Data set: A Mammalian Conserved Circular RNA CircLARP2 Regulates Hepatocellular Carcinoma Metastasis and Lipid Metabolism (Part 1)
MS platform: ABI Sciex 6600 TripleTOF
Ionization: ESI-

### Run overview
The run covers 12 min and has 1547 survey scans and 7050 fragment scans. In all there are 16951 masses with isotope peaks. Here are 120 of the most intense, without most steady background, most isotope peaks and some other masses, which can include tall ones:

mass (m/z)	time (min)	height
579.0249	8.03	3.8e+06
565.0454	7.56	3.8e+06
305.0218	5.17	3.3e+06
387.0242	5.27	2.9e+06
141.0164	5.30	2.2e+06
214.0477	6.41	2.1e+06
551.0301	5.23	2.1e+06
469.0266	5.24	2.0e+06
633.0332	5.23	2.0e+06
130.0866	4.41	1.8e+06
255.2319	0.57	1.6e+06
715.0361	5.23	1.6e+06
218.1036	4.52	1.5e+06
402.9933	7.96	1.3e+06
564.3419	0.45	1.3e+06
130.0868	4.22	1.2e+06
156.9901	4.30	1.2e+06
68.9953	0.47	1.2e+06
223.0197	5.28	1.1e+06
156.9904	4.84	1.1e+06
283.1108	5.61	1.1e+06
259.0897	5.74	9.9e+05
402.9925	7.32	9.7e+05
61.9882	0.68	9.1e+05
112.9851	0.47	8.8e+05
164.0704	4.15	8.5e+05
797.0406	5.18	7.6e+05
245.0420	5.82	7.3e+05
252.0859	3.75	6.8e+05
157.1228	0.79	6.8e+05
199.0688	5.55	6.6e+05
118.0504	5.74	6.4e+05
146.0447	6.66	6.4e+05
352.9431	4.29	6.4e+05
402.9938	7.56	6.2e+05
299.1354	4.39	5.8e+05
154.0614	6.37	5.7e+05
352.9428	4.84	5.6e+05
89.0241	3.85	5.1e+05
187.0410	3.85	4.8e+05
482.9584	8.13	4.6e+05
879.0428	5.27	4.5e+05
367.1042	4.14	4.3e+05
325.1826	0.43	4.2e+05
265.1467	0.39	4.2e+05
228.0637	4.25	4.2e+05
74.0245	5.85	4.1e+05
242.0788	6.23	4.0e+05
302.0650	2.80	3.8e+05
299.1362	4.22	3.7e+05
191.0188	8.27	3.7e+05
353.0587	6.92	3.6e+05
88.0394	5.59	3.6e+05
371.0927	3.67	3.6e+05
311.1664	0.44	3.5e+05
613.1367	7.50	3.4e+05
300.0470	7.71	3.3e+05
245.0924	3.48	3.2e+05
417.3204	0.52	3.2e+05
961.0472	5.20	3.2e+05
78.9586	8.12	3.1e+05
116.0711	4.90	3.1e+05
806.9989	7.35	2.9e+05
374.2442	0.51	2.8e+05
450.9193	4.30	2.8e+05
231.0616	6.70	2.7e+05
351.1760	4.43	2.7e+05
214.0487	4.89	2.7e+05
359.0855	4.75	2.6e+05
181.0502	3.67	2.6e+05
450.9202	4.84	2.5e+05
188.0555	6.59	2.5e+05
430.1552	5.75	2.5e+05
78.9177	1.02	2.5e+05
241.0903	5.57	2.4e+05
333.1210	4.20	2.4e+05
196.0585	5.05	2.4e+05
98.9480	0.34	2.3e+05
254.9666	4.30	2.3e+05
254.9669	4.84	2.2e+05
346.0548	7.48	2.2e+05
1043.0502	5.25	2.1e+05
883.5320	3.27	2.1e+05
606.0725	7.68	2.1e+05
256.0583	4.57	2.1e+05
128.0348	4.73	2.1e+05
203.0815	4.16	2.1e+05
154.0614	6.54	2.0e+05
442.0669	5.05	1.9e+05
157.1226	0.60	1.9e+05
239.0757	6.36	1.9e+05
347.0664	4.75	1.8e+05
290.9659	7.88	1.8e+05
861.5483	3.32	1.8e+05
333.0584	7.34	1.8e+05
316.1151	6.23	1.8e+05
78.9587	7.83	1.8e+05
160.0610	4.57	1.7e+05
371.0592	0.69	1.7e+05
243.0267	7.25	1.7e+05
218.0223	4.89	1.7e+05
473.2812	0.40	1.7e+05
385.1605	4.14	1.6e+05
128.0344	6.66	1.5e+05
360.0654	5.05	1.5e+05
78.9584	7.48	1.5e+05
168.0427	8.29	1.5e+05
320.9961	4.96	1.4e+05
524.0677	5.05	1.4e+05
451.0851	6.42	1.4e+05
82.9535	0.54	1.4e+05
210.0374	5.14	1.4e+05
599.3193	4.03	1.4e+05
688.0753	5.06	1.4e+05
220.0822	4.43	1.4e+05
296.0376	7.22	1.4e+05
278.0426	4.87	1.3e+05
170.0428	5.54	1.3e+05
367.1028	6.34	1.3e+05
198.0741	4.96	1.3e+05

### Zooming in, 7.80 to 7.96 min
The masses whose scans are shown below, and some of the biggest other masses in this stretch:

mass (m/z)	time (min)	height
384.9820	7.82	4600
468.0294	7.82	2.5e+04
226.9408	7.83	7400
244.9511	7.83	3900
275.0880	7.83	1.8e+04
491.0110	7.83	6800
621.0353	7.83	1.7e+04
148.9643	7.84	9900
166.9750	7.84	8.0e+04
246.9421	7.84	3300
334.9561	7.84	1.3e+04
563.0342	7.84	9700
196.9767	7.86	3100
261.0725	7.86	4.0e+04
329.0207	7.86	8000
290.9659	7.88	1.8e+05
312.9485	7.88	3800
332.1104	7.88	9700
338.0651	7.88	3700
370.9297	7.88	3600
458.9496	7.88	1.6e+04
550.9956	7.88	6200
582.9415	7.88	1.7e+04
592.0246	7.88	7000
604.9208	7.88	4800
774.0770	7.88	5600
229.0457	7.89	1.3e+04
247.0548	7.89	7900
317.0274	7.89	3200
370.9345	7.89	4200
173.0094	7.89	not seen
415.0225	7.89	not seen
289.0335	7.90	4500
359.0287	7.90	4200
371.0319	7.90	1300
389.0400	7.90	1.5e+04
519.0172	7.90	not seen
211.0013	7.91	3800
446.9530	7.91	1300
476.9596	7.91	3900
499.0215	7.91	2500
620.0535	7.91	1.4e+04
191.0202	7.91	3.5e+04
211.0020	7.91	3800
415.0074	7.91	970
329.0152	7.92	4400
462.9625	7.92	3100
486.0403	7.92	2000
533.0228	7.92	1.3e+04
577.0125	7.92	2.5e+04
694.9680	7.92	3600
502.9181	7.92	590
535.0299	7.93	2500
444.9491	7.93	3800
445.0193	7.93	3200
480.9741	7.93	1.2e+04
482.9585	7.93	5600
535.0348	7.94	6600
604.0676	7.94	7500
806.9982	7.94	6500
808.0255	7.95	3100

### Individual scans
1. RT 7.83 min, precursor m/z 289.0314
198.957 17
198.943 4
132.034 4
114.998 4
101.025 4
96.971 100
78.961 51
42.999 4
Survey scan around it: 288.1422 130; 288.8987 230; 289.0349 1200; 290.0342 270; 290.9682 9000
Ion formula C7H14O10P-; adduct and structure open. This scan alone may not settle the call.

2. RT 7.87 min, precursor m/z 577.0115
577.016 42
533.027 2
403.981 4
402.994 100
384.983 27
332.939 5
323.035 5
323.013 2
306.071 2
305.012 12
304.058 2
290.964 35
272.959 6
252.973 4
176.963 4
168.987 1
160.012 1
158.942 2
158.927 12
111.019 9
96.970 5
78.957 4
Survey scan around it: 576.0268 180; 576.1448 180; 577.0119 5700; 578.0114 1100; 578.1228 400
C15H19N2O18P2-; most likely C15H20N2O18P2 as [M-H]-. No structure assigned.
Candidates for C15H20N2O18P2 [M-H]-, with the chance of each: O=C(O)C1OC(OP(=O)(O)OP(=O)(O)OCC2OC(n3ccc(=O)[nH]c3=O)C(O)C2O)C(O)C(O)C1=O (in silico): 0.15; none of these: 0.85
Annotated peaks: 577.016 precursor; 111.019 C4H3N2O2-; 96.970 H2O4P-

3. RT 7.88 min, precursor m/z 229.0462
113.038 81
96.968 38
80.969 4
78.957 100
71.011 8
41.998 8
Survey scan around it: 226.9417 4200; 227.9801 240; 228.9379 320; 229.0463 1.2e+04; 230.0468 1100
Ion formula C8H9N2O6-; adduct and structure open. May be an in-source fragment. Some main peaks are unassigned, so the spectrum may be mixed.

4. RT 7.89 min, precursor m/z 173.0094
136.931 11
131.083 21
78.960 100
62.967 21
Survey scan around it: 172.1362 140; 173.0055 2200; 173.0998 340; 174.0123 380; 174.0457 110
Likely inorganic or metal-containing ion.

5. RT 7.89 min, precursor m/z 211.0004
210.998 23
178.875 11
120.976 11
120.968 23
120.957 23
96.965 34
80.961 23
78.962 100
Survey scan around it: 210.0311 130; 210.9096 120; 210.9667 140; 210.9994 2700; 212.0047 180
Tentative composition C5H8O7P-. The call may need more than this one scan. Some main peaks are unassigned, so the spectrum may be mixed.

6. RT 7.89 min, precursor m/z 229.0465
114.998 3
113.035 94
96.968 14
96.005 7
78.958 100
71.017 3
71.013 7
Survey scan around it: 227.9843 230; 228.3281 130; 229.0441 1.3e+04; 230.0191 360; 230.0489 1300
Ion formula C8H9N2O6-; adduct and structure open. May be an in-source fragment. Some main peaks are unassigned, so the spectrum may be mixed.

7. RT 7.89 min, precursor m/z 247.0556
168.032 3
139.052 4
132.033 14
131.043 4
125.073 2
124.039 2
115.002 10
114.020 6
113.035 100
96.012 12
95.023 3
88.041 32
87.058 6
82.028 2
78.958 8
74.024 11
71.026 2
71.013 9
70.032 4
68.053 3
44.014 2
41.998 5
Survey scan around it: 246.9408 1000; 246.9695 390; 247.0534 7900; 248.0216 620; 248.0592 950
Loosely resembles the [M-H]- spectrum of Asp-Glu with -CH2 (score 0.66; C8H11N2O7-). Tentative formulas, best first: C8H11N2O7- 0.25; C12H11N2O2S- 0.12. Fragments with one fitting formula: 115.002 C4H3O4-, 114.020 C4H4NO3-, 88.041 C3H6NO2-, 74.024 C2H4NO2-, 71.013 C3H3O2-.

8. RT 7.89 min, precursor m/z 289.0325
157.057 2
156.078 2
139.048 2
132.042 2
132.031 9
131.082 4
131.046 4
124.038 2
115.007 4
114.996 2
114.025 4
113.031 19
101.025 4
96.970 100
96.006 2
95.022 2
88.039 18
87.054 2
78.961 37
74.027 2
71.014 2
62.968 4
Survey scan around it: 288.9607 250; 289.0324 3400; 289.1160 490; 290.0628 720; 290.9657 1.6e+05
Ion formula C7H14O10P-; adduct and structure open. This scan alone may not settle the call.
Annotated peaks: 101.025 C4H5O3-; 96.970 H2O4P-

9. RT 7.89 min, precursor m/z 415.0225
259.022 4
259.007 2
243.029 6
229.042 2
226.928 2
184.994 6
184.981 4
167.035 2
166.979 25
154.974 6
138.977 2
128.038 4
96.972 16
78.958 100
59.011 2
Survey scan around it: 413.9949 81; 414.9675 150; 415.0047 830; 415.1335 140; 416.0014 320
Tentative formulas, best first: C11H16N2O11PS- 0.13.

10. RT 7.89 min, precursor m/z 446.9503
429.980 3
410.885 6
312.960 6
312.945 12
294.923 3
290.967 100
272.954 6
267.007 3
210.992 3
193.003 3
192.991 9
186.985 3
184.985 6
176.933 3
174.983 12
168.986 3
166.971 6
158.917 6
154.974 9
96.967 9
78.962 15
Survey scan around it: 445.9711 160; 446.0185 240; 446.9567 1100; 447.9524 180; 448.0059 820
Likely inorganic or metal-containing ion.

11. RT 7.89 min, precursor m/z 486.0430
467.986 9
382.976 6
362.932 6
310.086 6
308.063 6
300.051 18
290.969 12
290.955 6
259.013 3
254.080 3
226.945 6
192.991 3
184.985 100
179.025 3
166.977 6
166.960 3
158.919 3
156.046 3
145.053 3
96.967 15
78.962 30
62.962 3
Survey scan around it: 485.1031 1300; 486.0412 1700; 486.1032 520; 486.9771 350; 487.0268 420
Likely inorganic or metal-containing ion.

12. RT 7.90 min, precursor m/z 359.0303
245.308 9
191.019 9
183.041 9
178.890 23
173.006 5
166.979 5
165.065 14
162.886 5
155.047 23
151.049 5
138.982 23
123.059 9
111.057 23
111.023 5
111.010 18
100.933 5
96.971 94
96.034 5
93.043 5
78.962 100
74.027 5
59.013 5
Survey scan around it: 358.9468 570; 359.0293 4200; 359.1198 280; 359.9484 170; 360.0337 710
Likely inorganic or metal-containing ion.

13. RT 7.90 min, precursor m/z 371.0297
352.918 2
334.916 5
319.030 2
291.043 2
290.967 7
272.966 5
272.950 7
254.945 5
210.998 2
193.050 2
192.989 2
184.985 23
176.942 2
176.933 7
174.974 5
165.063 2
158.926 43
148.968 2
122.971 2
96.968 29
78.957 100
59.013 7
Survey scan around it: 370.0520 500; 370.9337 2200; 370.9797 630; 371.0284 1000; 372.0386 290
Likely inorganic or metal-containing ion. The spectrum may be mixed.

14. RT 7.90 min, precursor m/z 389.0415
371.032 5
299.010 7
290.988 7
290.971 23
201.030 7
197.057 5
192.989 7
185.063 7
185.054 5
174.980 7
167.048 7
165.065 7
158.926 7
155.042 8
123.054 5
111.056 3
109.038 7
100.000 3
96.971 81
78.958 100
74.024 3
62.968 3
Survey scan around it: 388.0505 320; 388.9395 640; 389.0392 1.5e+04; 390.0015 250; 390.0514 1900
Tentative composition C10H18N2O10PS-. Another ion of the same compound would help confirm this.
Annotated peaks: 371.032 C10H16N2O9PS-; 185.063 C9H13O2S-; 174.980 C5H4O5P-; 167.048 C5H12O4P-; 96.971 H2O4P-; 78.958 O3P-

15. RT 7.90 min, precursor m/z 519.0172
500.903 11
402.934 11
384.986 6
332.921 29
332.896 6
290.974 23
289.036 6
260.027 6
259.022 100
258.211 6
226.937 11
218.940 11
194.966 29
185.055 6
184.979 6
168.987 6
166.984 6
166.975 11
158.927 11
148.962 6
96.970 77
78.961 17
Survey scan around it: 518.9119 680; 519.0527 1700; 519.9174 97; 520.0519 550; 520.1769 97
Likely inorganic or metal-containing ion.

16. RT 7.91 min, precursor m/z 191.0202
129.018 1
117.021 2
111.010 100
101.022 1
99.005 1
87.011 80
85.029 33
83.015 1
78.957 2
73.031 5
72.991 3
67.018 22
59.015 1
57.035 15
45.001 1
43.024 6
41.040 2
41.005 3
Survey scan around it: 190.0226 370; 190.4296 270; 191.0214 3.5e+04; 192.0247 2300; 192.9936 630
C6H8O7, seen as [M-H]-. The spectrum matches Citric acid, O=C(O)CC(O)(CC(=O)O)C(=O)O (MSI level 2).
Annotated peaks: 111.010 C5H3O3-; 85.029 C4H5O2-; 67.018 C4H3O-; 57.035 C3H5O-; 41.005 C2HO-

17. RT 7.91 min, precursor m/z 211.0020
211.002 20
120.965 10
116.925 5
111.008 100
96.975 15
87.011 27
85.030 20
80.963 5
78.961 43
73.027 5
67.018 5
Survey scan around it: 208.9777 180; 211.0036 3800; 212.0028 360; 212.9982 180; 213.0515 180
C5H8O7P-; most likely C5H9O7P as [M-H]-. No structure assigned. This scan alone may not settle the call.
Candidates for C5H9O7P [M-H]-, with the chance of each: O=P1(O)OC2OCC(O)C(O)C2O1: 0.20; O=P1(O)OC2OC(CO)C(O)C2O1: 0.15; none of these: 0.65
Annotated peaks: 211.002 precursor; 111.008 C5H3O3-; 85.030 C4H5O2-; 67.018 C4H3O-

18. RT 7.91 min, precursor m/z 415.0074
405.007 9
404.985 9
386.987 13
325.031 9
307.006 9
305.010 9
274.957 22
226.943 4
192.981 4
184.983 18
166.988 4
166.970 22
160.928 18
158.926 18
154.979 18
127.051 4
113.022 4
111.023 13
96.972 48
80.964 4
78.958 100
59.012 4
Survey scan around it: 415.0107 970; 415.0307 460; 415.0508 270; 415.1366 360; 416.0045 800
Likely inorganic or metal-containing ion. The spectrum may be mixed.

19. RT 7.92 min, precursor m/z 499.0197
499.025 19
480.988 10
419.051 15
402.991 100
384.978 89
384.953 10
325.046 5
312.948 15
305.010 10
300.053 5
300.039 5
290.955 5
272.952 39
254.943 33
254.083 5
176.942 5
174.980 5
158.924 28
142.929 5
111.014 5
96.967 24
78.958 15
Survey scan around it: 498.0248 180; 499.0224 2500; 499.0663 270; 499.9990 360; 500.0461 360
Likely inorganic or metal-containing ion.

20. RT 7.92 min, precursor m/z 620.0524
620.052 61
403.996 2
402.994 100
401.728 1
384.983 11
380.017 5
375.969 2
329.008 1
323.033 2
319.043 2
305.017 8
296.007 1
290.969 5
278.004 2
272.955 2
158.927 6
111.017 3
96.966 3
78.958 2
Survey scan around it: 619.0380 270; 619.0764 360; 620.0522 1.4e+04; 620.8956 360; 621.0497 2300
[M-H]- of C17H25N3O18P2; best candidate, uncertain: CC(=O)NC1C(OP(=O)(O)OP(=O)(O)OCC2OC(n3ccc(=O)[nH]c3=O)C(O)C2O)OC(C(=O)O)C(O)C1O.
Candidates for C17H25N3O18P2 [M-H]-, with the chance of each: CC(=O)NC1C(OP(=O)(O)OP(=O)(O)OCC2OC(n3ccc(=O)[nH]c3=O)C(O)C2O)OC(C(=O)O)C(O)C1O: 0.65; CC(=O)NC1C(O)OC(C(=O)OP(=O)(O)OP(=O)(O)OCC2OC(n3ccc(=O)[nH]c3=O)C(O)C2O)C(O)C1O: 0.07; COP(=O)(OC1OC(n2ccc(=O)[nH]c2=O)C(O)C1O)OP(=O)(O)OC(=O)C1OC(O)C(NC(C)=O)C(O)C1O: 0.04; none of these: 0.24

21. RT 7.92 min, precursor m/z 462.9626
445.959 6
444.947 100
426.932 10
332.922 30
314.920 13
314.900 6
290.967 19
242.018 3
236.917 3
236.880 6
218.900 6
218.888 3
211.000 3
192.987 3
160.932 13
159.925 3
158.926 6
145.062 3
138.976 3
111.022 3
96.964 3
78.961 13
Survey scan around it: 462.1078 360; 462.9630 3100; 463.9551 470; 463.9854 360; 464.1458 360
Likely inorganic or metal-containing ion.

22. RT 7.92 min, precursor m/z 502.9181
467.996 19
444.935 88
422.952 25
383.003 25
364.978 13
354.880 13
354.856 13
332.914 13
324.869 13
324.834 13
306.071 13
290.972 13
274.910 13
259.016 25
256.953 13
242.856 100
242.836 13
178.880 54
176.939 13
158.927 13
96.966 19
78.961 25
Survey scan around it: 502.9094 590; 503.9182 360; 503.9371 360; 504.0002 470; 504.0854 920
Likely inorganic or metal-containing ion.

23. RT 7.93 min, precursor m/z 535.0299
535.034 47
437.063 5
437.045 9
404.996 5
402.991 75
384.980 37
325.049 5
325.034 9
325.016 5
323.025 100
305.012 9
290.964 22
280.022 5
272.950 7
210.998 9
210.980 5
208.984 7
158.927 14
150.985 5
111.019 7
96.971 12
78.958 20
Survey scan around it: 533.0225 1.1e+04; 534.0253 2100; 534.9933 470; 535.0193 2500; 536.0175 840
Precursor loses C5H8O4 to 402.991. Fragments with one fitting formula: 111.019 C4H3N2O2-.

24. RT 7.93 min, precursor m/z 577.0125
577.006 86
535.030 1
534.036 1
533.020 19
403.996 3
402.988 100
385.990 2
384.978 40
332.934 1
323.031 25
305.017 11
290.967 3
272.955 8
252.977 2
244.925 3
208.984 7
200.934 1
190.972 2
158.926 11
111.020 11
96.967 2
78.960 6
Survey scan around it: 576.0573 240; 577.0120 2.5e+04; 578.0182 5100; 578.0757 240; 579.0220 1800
C15H19N2O18P2-; most likely C15H20N2O18P2 as [M-H]-. No structure assigned.

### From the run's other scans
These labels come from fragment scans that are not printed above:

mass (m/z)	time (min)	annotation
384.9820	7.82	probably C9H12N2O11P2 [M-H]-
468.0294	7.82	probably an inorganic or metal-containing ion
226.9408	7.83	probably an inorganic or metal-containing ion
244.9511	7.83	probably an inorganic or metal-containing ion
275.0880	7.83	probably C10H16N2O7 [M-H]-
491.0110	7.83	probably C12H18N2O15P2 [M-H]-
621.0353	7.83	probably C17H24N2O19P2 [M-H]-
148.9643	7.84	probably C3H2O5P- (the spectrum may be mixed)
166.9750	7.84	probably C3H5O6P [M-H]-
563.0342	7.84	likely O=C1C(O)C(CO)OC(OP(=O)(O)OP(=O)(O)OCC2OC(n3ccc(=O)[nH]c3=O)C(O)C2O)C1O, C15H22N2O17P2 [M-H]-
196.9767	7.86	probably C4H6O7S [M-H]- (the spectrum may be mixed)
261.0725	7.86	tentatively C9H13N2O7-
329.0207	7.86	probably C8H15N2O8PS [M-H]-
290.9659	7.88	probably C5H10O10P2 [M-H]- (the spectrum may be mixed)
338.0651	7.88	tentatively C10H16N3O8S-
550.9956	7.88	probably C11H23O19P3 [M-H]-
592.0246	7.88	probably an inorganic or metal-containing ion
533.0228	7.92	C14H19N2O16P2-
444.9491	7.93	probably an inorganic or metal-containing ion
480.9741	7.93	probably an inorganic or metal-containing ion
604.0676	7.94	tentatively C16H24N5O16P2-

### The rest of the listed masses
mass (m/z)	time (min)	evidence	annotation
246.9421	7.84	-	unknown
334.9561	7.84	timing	probably [2M-H]- of the molecule that gives 166.9750 (C3H5O6P)
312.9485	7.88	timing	probably [M+Na-2H]- of the molecule that gives 290.9659 (C5H10O10P2)
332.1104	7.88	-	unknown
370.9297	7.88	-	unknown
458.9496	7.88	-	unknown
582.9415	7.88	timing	probably [2M-H]- of the molecule that gives 290.9659 (C5H10O10P2)
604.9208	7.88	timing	probably [2M+Na-2H]- of the molecule that gives 290.9659 (C5H10O10P2)
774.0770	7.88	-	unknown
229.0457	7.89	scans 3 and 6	probably C8H9N2O6- (the spectrum may be mixed)
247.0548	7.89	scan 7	unknown
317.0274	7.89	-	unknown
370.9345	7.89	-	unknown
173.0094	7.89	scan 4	probably an inorganic or metal-containing ion (not in the survey scan, so doubtful)
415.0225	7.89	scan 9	unknown
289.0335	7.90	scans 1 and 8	probably C7H14O10P-
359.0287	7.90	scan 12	probably an inorganic or metal-containing ion
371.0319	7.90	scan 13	probably an inorganic or metal-containing ion
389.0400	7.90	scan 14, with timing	probably [M+CH3COO]- of the molecule that gives 329.0207 (C8H15N2O8PS)
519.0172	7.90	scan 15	probably an inorganic or metal-containing ion (not in the survey scan, so doubtful)
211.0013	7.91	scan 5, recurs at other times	tentatively C5H8O7P- (the spectrum may be mixed) (perhaps background, or a peak's tail)
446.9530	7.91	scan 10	probably an inorganic or metal-containing ion
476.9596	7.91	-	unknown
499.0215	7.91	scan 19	probably an inorganic or metal-containing ion
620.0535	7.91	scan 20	tentatively CC(=O)NC1C(OP(=O)(O)OP(=O)(O)OCC2OC(n3ccc(=O)[nH]c3=O)C(O)C2O)OC(C(=O)O)C(O)C1O, C17H25N3O18P2 [M-H]-
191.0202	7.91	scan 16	putatively Citric acid, C6H8O7 [M-H]-
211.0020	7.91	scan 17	probably C5H9O7P [M-H]-
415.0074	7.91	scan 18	probably an inorganic or metal-containing ion
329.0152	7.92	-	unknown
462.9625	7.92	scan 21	probably an inorganic or metal-containing ion
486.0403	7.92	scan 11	probably an inorganic or metal-containing ion
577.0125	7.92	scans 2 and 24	probably C15H20N2O18P2 [M-H]-
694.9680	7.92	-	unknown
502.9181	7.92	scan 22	probably an inorganic or metal-containing ion
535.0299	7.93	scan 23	unknown
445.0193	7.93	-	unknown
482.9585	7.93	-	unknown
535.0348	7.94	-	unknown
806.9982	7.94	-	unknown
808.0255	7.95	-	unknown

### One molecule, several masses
- At 7.84 min, 2 masses probably come from one molecule, C3H5O6P: 166.9750 [M-H]- and 334.9561 [2M-H]-.
- At 7.86 min, 2 masses probably come from one molecule, C8H15N2O8PS: 329.0207 [M-H]- and 389.0400 [M+CH3COO]-.
- At 7.88 min, 4 masses probably come from one molecule, C5H10O10P2: 290.9659 [M-H]-, 312.9485 [M+Na-2H]-, 582.9415 [2M-H]- and 604.9208 [2M+Na-2H]-.